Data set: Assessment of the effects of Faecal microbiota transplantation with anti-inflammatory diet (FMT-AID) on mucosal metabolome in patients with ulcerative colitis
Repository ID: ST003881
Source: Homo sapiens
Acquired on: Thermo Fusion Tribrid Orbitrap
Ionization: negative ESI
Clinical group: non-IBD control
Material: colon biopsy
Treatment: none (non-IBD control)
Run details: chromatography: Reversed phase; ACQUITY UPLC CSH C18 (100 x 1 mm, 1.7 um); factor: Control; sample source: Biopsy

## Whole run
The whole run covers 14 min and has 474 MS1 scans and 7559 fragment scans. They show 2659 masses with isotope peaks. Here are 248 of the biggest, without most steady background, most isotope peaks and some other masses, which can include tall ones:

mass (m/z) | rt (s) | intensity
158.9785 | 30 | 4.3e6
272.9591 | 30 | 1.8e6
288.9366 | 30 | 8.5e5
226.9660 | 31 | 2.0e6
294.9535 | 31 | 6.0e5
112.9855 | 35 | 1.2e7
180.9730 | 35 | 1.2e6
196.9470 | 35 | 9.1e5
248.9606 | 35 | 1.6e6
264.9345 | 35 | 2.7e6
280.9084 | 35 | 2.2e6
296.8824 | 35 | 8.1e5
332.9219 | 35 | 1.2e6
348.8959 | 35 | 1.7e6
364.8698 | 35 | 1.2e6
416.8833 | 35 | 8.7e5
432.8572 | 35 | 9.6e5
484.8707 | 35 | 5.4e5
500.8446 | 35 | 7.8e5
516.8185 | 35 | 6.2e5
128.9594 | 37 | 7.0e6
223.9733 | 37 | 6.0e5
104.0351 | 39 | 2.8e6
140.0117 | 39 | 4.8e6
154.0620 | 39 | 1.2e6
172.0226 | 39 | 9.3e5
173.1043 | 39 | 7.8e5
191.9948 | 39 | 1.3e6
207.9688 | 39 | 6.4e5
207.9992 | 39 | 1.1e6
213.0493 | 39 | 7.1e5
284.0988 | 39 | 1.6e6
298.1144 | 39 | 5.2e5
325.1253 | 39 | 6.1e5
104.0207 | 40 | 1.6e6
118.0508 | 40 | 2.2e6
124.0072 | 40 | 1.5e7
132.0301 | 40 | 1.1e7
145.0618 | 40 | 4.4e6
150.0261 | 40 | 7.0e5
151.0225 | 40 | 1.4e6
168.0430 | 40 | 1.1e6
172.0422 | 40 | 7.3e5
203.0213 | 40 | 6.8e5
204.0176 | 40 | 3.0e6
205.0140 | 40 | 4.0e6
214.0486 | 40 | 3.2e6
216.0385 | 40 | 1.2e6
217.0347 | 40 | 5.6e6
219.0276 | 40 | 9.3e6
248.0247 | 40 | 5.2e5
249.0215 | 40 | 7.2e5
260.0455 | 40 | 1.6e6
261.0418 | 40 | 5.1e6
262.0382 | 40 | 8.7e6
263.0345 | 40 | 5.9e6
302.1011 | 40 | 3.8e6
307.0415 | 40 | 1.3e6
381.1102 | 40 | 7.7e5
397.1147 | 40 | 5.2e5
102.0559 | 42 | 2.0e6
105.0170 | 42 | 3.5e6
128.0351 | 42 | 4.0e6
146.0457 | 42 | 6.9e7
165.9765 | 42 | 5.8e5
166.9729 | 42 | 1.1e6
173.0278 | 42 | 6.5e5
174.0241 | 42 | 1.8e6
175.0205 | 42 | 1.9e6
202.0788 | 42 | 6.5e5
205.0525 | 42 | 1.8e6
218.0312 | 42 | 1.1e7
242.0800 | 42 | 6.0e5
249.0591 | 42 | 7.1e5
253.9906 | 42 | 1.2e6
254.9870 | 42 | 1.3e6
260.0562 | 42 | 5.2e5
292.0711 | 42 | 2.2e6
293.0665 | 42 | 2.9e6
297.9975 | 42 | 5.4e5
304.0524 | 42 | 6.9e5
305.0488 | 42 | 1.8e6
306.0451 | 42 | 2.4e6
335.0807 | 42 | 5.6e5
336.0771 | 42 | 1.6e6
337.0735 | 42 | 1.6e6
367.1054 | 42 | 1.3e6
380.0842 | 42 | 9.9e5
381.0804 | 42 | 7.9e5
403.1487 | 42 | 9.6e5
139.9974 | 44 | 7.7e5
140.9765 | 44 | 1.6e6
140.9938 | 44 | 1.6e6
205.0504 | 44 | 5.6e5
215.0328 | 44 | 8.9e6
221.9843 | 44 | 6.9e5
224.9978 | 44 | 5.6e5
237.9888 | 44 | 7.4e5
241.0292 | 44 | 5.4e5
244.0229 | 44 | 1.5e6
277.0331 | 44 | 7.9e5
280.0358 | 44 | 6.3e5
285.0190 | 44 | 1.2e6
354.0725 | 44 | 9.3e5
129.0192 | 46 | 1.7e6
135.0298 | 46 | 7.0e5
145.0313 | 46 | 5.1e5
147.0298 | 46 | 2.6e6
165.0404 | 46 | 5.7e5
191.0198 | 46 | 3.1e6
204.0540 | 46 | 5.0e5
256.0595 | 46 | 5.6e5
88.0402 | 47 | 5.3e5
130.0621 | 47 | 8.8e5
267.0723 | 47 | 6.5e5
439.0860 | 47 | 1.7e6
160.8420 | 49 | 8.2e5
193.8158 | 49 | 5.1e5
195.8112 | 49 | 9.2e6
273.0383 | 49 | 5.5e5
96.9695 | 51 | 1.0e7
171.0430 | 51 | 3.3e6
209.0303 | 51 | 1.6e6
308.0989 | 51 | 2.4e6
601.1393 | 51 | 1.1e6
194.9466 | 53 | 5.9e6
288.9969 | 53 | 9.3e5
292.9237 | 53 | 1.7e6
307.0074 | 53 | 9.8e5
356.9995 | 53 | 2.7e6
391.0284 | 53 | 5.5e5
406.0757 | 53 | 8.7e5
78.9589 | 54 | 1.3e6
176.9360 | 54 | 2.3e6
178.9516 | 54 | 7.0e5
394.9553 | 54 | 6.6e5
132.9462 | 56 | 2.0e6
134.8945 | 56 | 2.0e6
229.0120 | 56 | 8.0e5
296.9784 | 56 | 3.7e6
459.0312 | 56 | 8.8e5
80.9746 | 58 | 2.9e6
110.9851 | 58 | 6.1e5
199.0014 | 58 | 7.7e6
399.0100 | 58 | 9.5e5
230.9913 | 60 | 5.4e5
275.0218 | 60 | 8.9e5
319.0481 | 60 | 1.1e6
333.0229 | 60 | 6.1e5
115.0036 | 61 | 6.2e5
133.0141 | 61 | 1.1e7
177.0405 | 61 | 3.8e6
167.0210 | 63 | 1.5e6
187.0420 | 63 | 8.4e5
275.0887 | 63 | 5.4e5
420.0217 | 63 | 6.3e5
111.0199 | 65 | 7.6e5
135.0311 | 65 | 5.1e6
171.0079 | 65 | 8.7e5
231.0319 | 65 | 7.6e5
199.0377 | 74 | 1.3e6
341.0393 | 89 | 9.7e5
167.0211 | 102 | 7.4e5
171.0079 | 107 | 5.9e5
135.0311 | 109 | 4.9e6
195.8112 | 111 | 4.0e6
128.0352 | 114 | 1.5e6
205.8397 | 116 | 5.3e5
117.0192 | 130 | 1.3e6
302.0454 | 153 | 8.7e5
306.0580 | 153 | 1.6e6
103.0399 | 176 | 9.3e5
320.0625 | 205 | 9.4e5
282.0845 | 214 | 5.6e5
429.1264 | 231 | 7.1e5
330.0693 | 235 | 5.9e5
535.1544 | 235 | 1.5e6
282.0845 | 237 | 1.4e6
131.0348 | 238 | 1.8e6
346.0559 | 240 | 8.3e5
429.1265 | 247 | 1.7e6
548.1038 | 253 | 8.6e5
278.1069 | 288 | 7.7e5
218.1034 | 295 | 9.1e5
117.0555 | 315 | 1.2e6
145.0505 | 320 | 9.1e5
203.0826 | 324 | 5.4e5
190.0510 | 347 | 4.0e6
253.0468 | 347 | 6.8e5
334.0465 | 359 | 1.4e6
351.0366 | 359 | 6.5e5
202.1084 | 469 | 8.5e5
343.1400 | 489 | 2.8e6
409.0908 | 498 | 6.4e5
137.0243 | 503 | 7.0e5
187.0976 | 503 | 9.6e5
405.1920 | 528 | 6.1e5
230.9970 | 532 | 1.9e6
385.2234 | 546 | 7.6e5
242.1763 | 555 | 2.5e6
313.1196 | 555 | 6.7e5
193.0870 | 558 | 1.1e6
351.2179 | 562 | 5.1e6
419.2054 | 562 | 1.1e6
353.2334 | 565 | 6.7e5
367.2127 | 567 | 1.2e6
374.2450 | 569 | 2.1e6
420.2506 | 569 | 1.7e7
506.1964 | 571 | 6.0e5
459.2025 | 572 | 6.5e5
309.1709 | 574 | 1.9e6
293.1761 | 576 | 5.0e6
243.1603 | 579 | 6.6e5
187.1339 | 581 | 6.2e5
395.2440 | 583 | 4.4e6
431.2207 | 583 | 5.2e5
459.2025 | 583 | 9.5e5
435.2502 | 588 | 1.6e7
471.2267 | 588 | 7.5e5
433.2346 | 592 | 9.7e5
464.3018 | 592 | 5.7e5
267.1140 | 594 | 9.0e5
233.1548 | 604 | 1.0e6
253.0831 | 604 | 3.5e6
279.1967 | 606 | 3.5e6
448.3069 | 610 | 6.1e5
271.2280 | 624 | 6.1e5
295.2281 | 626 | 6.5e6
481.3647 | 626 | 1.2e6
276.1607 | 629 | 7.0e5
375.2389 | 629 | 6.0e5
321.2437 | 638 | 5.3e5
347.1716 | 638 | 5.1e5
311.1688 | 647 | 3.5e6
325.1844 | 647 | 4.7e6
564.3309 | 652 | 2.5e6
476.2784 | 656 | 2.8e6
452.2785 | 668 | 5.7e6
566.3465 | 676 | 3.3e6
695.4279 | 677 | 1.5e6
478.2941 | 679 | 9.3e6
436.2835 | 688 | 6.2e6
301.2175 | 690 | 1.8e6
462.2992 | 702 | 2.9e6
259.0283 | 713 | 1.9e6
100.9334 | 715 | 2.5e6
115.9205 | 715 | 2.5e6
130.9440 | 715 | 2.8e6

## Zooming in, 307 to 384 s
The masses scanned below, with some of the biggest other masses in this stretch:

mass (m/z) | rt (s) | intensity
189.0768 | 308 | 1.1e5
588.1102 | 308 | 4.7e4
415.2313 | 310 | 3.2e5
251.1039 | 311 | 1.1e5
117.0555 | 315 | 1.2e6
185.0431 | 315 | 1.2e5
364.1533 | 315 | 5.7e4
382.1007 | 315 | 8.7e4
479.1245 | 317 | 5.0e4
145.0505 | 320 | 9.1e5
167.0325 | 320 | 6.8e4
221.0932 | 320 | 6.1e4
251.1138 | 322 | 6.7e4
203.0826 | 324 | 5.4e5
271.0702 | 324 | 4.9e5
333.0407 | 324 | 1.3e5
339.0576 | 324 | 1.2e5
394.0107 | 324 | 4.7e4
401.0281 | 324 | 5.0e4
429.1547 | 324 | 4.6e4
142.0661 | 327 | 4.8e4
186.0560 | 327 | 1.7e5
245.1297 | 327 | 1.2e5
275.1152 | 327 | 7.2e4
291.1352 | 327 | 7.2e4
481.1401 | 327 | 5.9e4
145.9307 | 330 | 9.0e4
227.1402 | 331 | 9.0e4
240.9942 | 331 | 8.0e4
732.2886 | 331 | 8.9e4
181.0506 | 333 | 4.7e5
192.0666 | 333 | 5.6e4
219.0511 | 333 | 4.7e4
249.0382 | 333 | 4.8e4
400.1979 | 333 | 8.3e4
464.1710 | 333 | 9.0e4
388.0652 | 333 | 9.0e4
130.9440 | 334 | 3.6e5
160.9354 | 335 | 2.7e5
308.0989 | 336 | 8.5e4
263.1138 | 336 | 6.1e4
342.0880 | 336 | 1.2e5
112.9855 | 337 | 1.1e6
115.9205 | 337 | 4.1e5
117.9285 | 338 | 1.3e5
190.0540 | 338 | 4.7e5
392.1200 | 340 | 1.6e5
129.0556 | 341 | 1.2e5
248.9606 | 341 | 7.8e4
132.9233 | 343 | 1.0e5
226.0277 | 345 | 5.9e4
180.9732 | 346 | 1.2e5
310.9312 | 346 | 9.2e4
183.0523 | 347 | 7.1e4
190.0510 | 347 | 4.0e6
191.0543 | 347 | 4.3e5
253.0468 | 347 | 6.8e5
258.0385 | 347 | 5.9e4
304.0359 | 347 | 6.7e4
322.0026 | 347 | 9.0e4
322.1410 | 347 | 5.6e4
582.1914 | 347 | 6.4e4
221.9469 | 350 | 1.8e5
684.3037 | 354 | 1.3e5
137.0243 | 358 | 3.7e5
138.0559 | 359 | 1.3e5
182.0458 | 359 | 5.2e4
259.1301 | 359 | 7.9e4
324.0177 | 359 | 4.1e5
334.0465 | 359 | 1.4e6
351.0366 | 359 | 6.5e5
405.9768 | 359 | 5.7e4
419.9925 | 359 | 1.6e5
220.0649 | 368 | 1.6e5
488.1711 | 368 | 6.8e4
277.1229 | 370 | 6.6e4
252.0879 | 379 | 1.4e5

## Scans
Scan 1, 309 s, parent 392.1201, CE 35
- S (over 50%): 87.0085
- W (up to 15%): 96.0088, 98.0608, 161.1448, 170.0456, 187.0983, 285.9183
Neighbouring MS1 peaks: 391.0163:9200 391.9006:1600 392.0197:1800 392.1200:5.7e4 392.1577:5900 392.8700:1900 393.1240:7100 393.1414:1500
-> C15H22NO11-; most likely C15H23NO11 as [M-H]-. No structure assigned. Likely class: Organooxygen compounds.
Candidates for C15H23NO11 [M-H]-, with the chance of each: CC(=O)NC1C(O)CC(O)(C(=O)O)OC1C(O)C(COC(C)=O)OC(C)=O: 18%; CC(=O)NC1C(O)CC(O)(C(=O)O)OC1C(OC(C)=O)C(O)COC(C)=O: 12%; CC(=O)NC(C(O)CC(=O)C(=O)O)C(O)C(OC(C)=O)C(O)COC(C)=O: 3%; something else: 67%
Annotated peaks: 170.0456 C7H8NO4-; 98.0608 C5H8NO-; 96.0088 C4H2NO2-; 87.0085 C3H3O3-

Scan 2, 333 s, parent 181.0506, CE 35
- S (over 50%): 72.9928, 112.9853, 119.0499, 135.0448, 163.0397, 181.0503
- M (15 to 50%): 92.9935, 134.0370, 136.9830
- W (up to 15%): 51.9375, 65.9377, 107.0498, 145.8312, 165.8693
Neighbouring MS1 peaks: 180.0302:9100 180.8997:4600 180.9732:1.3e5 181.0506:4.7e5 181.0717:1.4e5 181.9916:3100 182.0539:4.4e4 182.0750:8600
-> The ion is C9H9O4-.
Annotated peaks: 181.0503 C9H9O4- (precursor); 163.0397 C9H7O3- (H2O lost); 135.0448 C8H7O2- (CH2O2 lost); 134.0370 C8H6O2-•; 119.0499 C8H7O- (CH2O3 lost); 107.0498 C7H7O- (C2H2O3 lost); 72.9928 C2HO3-

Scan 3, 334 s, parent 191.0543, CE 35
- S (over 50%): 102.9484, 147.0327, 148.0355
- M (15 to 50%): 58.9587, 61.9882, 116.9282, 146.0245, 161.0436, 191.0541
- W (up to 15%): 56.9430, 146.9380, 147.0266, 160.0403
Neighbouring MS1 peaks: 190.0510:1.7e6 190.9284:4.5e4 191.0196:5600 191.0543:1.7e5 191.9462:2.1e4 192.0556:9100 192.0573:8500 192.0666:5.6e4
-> Best ion formula, uncertain: C10H8NO3-. What was isolated is the M+1 isotope of that ion.

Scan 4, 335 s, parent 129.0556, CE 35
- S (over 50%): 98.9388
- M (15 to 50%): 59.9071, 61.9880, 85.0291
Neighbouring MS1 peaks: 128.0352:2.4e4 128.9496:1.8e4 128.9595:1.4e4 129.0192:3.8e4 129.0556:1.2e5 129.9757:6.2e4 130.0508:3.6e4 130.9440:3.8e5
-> Best ion formula, uncertain: C6H9O3-. Some main peaks are unassigned, so the spectrum may be mixed.

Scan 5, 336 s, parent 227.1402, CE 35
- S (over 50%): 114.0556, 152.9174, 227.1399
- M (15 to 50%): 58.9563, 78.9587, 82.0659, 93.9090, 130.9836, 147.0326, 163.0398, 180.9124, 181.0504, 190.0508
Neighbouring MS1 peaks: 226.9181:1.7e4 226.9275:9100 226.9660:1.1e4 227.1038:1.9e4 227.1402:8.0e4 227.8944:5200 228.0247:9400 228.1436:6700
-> Best ion formula, uncertain: C11H19N2O3-. This scan alone may not settle the call. Some main peaks are unassigned, so the spectrum may be mixed.

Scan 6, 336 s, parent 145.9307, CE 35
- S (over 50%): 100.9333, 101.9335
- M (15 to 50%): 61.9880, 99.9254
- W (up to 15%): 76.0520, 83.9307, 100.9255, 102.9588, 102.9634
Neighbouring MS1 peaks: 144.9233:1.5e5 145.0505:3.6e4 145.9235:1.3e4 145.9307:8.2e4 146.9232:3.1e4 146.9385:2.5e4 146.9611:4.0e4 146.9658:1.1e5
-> Likely inorganic or metal-containing ion.

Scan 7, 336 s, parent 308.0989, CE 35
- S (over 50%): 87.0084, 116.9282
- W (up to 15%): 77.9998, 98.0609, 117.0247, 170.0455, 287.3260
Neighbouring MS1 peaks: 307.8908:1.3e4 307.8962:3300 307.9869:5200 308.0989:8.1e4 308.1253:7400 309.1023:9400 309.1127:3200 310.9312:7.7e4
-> [M-H]- of C11H19NO9; a weak lead is Aceneuramic acid, CC(=O)NC(C(O)CC(=O)C(=O)O)C(O)C(O)C(O)CO or something close to it. Likely class: Organooxygen compounds.
Annotated peaks: 170.0455 C7H8NO4-; 98.0609 C5H8NO-; 87.0084 C3H3O3-

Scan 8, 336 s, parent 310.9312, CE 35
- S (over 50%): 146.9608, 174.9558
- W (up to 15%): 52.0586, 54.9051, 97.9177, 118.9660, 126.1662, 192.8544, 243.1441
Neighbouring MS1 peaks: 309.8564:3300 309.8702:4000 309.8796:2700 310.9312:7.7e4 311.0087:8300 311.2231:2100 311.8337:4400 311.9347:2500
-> Likely inorganic or metal-containing ion.

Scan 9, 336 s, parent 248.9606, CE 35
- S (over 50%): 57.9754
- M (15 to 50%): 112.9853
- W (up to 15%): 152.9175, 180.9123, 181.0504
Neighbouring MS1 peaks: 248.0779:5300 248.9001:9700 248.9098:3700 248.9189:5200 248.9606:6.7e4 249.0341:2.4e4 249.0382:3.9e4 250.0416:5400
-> Likely inorganic or metal-containing ion. The spectrum may be mixed.

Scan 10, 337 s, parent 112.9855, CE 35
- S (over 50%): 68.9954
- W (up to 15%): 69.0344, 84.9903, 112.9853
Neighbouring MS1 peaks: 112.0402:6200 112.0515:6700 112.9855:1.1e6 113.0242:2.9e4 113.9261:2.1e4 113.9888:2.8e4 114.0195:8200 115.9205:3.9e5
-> Likely Trifluoroacetic acid, O=C(O)C(F)(F)F (C2HF3O2, [M-H]-).
Candidates for C2HF3O2 [M-H]-, with the chance of each: Trifluoroacetic acid, O=C(O)C(F)(F)F: 81%; something else: 19%
Annotated peaks: 112.9853 C2F3O2- (precursor); 84.9903 CF3O- (CO lost); 68.9954 CF3- (CO2 lost)

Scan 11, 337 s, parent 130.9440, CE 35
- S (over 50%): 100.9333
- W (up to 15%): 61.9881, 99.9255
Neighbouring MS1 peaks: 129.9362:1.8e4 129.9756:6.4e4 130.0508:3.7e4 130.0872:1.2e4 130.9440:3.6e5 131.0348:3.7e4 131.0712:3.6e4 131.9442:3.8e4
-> Likely inorganic or metal-containing ion.

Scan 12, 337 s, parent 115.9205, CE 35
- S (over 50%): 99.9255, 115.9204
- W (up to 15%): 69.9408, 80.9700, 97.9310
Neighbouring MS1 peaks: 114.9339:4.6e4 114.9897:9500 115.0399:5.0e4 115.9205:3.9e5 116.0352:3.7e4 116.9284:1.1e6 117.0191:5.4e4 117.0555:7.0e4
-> Likely inorganic or metal-containing ion.

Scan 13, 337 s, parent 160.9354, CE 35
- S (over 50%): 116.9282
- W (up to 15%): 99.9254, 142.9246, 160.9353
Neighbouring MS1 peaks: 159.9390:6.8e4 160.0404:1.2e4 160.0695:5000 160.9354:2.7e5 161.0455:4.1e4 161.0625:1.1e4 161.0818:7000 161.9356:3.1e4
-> Likely inorganic or metal-containing ion.

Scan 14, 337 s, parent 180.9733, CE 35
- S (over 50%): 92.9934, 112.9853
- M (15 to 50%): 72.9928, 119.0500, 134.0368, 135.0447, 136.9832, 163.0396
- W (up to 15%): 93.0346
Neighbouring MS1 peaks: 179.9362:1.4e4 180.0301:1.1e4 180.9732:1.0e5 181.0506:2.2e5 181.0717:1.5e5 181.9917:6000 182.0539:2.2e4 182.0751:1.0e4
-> Tentatively Trifluoroacetic acid, O=C(O)C(F)(F)F (C2HF3O2, [M-H+HCOONa]-). Another ion of the same compound would help confirm this. The spectrum may be mixed.
Annotated peaks: 136.9832 C2HF3NaO2- (CO2 lost); 112.9853 C2F3O2- (CHNaO2 lost); 72.9928 C2HO3-

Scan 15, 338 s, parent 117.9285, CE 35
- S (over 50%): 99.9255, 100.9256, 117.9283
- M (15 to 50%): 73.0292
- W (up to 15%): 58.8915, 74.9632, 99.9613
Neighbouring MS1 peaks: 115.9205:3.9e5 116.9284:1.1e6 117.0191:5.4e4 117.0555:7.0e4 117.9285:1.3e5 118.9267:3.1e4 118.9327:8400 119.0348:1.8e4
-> Likely inorganic or metal-containing ion.

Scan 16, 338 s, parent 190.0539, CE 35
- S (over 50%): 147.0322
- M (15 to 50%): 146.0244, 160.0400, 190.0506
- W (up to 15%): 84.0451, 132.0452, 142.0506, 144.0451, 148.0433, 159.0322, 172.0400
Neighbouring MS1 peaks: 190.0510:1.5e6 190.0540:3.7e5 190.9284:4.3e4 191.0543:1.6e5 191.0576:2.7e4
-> Reads as calcium adduct ion (CaC7H10N4-).

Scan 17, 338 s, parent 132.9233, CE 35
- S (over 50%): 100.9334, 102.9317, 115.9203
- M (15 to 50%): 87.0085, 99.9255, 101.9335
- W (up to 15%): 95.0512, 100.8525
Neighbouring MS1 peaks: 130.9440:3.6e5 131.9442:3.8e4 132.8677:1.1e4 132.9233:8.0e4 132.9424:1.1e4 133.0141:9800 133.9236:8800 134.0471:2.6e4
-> Likely inorganic or metal-containing ion.

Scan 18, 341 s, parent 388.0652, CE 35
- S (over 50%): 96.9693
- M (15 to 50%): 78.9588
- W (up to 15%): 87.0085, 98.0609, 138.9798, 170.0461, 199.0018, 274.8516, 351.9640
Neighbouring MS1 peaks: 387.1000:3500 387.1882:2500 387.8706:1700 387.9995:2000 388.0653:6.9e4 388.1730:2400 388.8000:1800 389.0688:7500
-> The ion is C11H19NO12P-. Likely class: Organooxygen compounds.
Annotated peaks: 199.0018 C4H8O7P-; 170.0461 C7H8NO4-; 138.9798 C2H4O5P-; 98.0609 C5H8NO-; 96.9693 H2O4P-; 87.0085 C3H3O3-; 78.9588 O3P-

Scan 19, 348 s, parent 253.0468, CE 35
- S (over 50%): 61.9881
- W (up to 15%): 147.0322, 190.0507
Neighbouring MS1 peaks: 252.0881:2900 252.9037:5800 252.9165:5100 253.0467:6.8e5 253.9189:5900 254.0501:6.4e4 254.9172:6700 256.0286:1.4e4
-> The ion is C10H9N2O6-.

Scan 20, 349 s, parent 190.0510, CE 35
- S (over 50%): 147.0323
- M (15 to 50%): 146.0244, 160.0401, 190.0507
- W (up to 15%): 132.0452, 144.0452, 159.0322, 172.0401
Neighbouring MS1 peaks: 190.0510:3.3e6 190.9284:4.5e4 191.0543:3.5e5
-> The ion is C10H8NO3-.
Annotated peaks: 190.0507 C10H8NO3- (precursor); 172.0401 C10H6NO2- (H2O lost); 160.0401 C9H6NO2- (CH2O lost); 147.0323 C8H5NO2-•; 144.0452 C9H6NO- (CH2O2 lost); 132.0452 C8H6NO- (C2H2O2 lost)

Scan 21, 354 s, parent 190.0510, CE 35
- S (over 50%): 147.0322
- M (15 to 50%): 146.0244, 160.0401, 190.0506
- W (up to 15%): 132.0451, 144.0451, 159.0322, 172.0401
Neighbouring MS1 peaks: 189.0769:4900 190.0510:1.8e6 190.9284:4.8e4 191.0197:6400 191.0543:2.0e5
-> The ion is C10H8NO3-.
Annotated peaks: 190.0506 C10H8NO3- (precursor); 172.0401 C10H6NO2- (H2O lost); 160.0401 C9H6NO2- (CH2O lost); 147.0322 C8H5NO2-•; 144.0451 C9H6NO- (CH2O2 lost); 132.0451 C8H6NO- (C2H2O2 lost)

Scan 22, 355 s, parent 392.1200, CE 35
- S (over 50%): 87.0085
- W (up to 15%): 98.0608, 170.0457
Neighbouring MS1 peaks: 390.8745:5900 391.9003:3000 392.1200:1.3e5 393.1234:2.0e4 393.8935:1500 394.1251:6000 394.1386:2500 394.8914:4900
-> C15H22NO11-; most likely C15H23NO11 as [M-H]-. No structure assigned. Likely class: Organooxygen compounds.
Candidates for C15H23NO11 [M-H]-, with the chance of each: CC(=O)NC1C(O)CC(O)(C(=O)O)OC1C(O)C(COC(C)=O)OC(C)=O: 18%; CC(=O)NC1C(O)CC(O)(C(=O)O)OC1C(OC(C)=O)C(O)COC(C)=O: 12%; CC(=O)NC(C(O)CC(=O)C(=O)O)C(O)C(OC(C)=O)C(O)COC(C)=O: 3%; something else: 67%
Annotated peaks: 170.0457 C7H8NO4-; 98.0608 C5H8NO-; 87.0085 C3H3O3-

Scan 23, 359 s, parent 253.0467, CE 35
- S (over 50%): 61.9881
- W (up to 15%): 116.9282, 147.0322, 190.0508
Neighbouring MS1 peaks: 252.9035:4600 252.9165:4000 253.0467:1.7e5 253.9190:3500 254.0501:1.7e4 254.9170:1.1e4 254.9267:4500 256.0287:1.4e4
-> Comes out with scan 20, and the two masses fit one molecule, C10H9NO3, as [M-H]- there and [M+NO3]- here. That would make the ion C10H9N2O6-.

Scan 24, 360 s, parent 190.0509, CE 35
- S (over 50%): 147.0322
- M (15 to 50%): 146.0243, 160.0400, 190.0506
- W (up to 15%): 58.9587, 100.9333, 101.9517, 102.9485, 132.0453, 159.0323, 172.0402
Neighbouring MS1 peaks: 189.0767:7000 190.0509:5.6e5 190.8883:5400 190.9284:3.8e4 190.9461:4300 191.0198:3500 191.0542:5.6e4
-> The ion is C10H8NO3-.
Annotated peaks: 190.0506 C10H8NO3- (precursor); 172.0402 C10H6NO2- (H2O lost); 160.0400 C9H6NO2- (CH2O lost); 147.0322 C8H5NO2-•; 132.0453 C8H6NO- (C2H2O2 lost)

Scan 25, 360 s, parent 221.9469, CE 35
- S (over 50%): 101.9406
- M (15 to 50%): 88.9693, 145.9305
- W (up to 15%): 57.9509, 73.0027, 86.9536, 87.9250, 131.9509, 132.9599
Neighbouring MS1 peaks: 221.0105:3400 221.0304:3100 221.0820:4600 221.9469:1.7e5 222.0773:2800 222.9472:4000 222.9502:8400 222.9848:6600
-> Likely inorganic or metal-containing ion.

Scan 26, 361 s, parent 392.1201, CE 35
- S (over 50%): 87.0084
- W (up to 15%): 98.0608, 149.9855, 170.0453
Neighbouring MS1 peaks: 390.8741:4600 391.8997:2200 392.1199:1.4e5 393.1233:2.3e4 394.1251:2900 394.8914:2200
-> C15H22NO11-; most likely C15H23NO11 as [M-H]-. No structure assigned. Likely class: Organooxygen compounds.
Candidates for C15H23NO11 [M-H]-, with the chance of each: CC(=O)NC1C(O)CC(O)(C(=O)O)OC1C(O)C(COC(C)=O)OC(C)=O: 18%; CC(=O)NC1C(O)CC(O)(C(=O)O)OC1C(OC(C)=O)C(O)COC(C)=O: 12%; CC(=O)NC(C(O)CC(=O)C(=O)O)C(O)C(OC(C)=O)C(O)COC(C)=O: 3%; something else: 67%
Annotated peaks: 170.0453 C7H8NO4-; 98.0608 C5H8NO-; 87.0084 C3H3O3-

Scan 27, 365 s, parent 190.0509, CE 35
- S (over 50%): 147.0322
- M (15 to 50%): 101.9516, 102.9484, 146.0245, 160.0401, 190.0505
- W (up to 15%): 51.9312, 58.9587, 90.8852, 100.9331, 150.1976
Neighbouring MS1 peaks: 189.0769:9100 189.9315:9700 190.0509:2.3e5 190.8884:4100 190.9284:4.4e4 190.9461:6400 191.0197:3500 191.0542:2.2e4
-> The ion is C10H8NO3-.
Annotated peaks: 190.0505 C10H8NO3- (precursor); 160.0401 C9H6NO2- (CH2O lost); 147.0322 C8H5NO2-•

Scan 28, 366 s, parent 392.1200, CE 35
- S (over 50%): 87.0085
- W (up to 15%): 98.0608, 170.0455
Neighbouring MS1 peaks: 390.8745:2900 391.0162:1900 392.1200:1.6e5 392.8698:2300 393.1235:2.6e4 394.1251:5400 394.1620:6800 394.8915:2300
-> C15H22NO11-; most likely C15H23NO11 as [M-H]-. No structure assigned. Likely class: Organooxygen compounds.
Candidates for C15H23NO11 [M-H]-, with the chance of each: CC(=O)NC1C(O)CC(O)(C(=O)O)OC1C(O)C(COC(C)=O)OC(C)=O: 18%; CC(=O)NC1C(O)CC(O)(C(=O)O)OC1C(OC(C)=O)C(O)COC(C)=O: 12%; CC(=O)NC(C(O)CC(=O)C(=O)O)C(O)C(OC(C)=O)C(O)COC(C)=O: 3%; something else: 67%
Annotated peaks: 170.0455 C7H8NO4-; 98.0608 C5H8NO-; 87.0085 C3H3O3-

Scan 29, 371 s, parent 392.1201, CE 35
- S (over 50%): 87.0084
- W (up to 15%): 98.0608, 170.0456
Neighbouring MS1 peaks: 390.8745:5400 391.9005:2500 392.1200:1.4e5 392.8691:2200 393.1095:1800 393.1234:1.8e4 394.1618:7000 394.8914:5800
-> C15H22NO11-; most likely C15H23NO11 as [M-H]-. No structure assigned. Likely class: Organooxygen compounds.
Candidates for C15H23NO11 [M-H]-, with the chance of each: CC(=O)NC1C(O)CC(O)(C(=O)O)OC1C(O)C(COC(C)=O)OC(C)=O: 18%; CC(=O)NC1C(O)CC(O)(C(=O)O)OC1C(OC(C)=O)C(O)COC(C)=O: 12%; CC(=O)NC(C(O)CC(=O)C(=O)O)C(O)C(OC(C)=O)C(O)COC(C)=O: 3%; something else: 67%
Annotated peaks: 170.0456 C7H8NO4-; 98.0608 C5H8NO-; 87.0084 C3H3O3-

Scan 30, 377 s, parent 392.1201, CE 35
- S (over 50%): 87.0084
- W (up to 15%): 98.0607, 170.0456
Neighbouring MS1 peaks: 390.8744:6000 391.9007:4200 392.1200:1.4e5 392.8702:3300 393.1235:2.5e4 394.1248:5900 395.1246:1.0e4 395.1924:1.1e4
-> C15H22NO11-; most likely C15H23NO11 as [M-H]-. No structure assigned. Likely class: Organooxygen compounds.
Candidates for C15H23NO11 [M-H]-, with the chance of each: CC(=O)NC1C(O)CC(O)(C(=O)O)OC1C(O)C(COC(C)=O)OC(C)=O: 18%; CC(=O)NC1C(O)CC(O)(C(=O)O)OC1C(OC(C)=O)C(O)COC(C)=O: 12%; CC(=O)NC(C(O)CC(=O)C(=O)O)C(O)C(OC(C)=O)C(O)COC(C)=O: 3%; something else: 67%
Annotated peaks: 170.0456 C7H8NO4-; 98.0607 C5H8NO-; 87.0084 C3H3O3-

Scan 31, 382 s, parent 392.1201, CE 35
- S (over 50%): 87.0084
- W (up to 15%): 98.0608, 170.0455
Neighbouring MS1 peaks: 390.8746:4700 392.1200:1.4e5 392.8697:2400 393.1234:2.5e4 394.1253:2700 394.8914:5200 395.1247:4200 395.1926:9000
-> C15H22NO11-; most likely C15H23NO11 as [M-H]-. No structure assigned. Likely class: Organooxygen compounds.
Candidates for C15H23NO11 [M-H]-, with the chance of each: CC(=O)NC1C(O)CC(O)(C(=O)O)OC1C(O)C(COC(C)=O)OC(C)=O: 18%; CC(=O)NC1C(O)CC(O)(C(=O)O)OC1C(OC(C)=O)C(O)COC(C)=O: 12%; CC(=O)NC(C(O)CC(=O)C(=O)O)C(O)C(OC(C)=O)C(O)COC(C)=O: 3%; something else: 67%
Annotated peaks: 170.0455 C7H8NO4-; 98.0608 C5H8NO-; 87.0084 C3H3O3-

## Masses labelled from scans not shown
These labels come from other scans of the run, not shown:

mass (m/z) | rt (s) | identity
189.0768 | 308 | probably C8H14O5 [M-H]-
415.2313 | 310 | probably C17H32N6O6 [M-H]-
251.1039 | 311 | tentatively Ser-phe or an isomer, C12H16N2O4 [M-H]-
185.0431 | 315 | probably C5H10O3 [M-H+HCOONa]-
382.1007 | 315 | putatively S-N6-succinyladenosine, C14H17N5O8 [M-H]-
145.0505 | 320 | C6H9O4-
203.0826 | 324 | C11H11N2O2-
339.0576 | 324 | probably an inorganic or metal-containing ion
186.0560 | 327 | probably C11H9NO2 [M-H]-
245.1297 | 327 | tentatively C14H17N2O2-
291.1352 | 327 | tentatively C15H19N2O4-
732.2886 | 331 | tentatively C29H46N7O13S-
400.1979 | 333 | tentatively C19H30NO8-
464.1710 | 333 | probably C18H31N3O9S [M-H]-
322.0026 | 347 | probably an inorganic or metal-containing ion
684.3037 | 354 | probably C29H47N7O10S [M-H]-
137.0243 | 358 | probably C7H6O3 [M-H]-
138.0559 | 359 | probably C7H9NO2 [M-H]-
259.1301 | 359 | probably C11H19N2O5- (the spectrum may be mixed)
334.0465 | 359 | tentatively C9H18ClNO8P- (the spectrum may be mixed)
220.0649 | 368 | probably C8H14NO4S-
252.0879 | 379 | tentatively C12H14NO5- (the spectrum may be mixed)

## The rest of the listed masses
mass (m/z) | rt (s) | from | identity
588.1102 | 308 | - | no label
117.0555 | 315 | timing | probably [M-H]- of the molecule that gives 185.0431 (C5H10O3)
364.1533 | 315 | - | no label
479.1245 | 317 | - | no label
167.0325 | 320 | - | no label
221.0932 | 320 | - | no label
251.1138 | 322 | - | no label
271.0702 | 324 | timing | probably [M-H+HCOONa]- of the molecule that gives 203.0826 (C11H12N2O2)
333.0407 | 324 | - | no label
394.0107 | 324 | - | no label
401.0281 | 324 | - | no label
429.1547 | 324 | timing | probably [2M+Na-2H]- of the molecule that gives 203.0826 (C11H12N2O2)
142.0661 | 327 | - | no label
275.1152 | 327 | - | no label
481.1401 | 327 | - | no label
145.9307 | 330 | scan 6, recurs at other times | probably an inorganic or metal-containing ion (perhaps background, or a peak's tail)
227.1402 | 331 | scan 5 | tentatively C11H19N2O3- (the spectrum may be mixed)
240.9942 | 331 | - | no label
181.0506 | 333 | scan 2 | C9H9O4-
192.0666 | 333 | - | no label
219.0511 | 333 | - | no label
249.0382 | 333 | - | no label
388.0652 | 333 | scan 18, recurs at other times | C11H19NO12P- (perhaps background, or a peak's tail)
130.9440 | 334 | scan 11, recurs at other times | probably an inorganic or metal-containing ion (perhaps background, or a peak's tail)
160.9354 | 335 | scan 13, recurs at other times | probably an inorganic or metal-containing ion (perhaps background, or a peak's tail)
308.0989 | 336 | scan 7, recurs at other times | tentatively Aceneuramic acid or an isomer, C11H19NO9 [M-H]- (perhaps background, or a peak's tail)
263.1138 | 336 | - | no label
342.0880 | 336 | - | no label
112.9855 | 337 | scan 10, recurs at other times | likely Trifluoroacetic acid, C2HF3O2 [M-H]-, usually a lab contaminant (perhaps background, or a peak's tail)
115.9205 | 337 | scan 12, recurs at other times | probably an inorganic or metal-containing ion (perhaps background, or a peak's tail)
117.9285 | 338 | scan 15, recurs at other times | probably an inorganic or metal-containing ion (perhaps background, or a peak's tail)
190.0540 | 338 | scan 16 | probably a calcium adduct ion
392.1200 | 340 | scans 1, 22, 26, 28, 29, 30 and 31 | probably C15H23NO11 [M-H]-
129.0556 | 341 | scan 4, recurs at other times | tentatively C6H9O3- (the spectrum may be mixed) (perhaps background, or a peak's tail)
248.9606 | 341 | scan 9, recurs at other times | probably an inorganic or metal-containing ion (perhaps background, or a peak's tail)
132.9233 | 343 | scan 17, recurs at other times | probably an inorganic or metal-containing ion (perhaps background, or a peak's tail)
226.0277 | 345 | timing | probably [M+Cl]- of the molecule that gives 190.0510 (C10H9NO3)
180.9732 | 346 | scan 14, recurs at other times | tentatively Trifluoroacetic acid, C2HF3O2 [M-H+HCOONa]- (the spectrum may be mixed), usually a lab contaminant (perhaps background, or a peak's tail)
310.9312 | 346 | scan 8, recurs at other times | probably an inorganic or metal-containing ion (perhaps background, or a peak's tail)
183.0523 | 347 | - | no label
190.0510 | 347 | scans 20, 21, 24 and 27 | C10H8NO3-, which with 226.0277, 253.0468 and 258.0385 fits [M-H]- of C10H9NO3
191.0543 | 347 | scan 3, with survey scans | probably an isotope peak of 190.0510
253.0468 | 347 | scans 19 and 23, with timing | probably [M+NO3]- of the molecule that gives 190.0510 (C10H9NO3)
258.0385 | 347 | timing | probably [M-H+HCOONa]- of the molecule that gives 190.0510 (C10H9NO3)
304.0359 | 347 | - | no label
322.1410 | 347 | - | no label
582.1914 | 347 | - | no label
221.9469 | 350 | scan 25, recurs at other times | probably an inorganic or metal-containing ion (perhaps background, or a peak's tail)
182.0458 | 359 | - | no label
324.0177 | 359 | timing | probably [M+Cl]- of the molecule that gives 334.0465 (tentatively C8H17ClNO6P)
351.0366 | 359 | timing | probably [M+NO3]- of the molecule that gives 334.0465 (tentatively C8H17ClNO6P)
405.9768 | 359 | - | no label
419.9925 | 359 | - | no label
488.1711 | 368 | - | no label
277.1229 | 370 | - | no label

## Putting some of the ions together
- At 315 s, 2 masses probably come from one molecule, C5H10O3: 185.0431 [M-H+HCOONa]- and 117.0555 [M-H]-.
- At 324 s, 3 masses probably come from one molecule, C11H12N2O2: 203.0826 [M-H]-, 271.0702 [M-H+HCOONa]- and 429.1547 [2M+Na-2H]-.
- At 347 s, 4 masses probably come from one molecule, C10H9NO3: 190.0510 [M-H]-, 226.0277 [M+Cl]-, 253.0468 [M+NO3]- and 258.0385 [M-H+HCOONa]-.
- At 359 s, 3 masses probably come from one molecule, C8H17ClNO6P: 334.0465 [M+HCOO]-, 324.0177 [M+Cl]- and 351.0366 [M+NO3]-.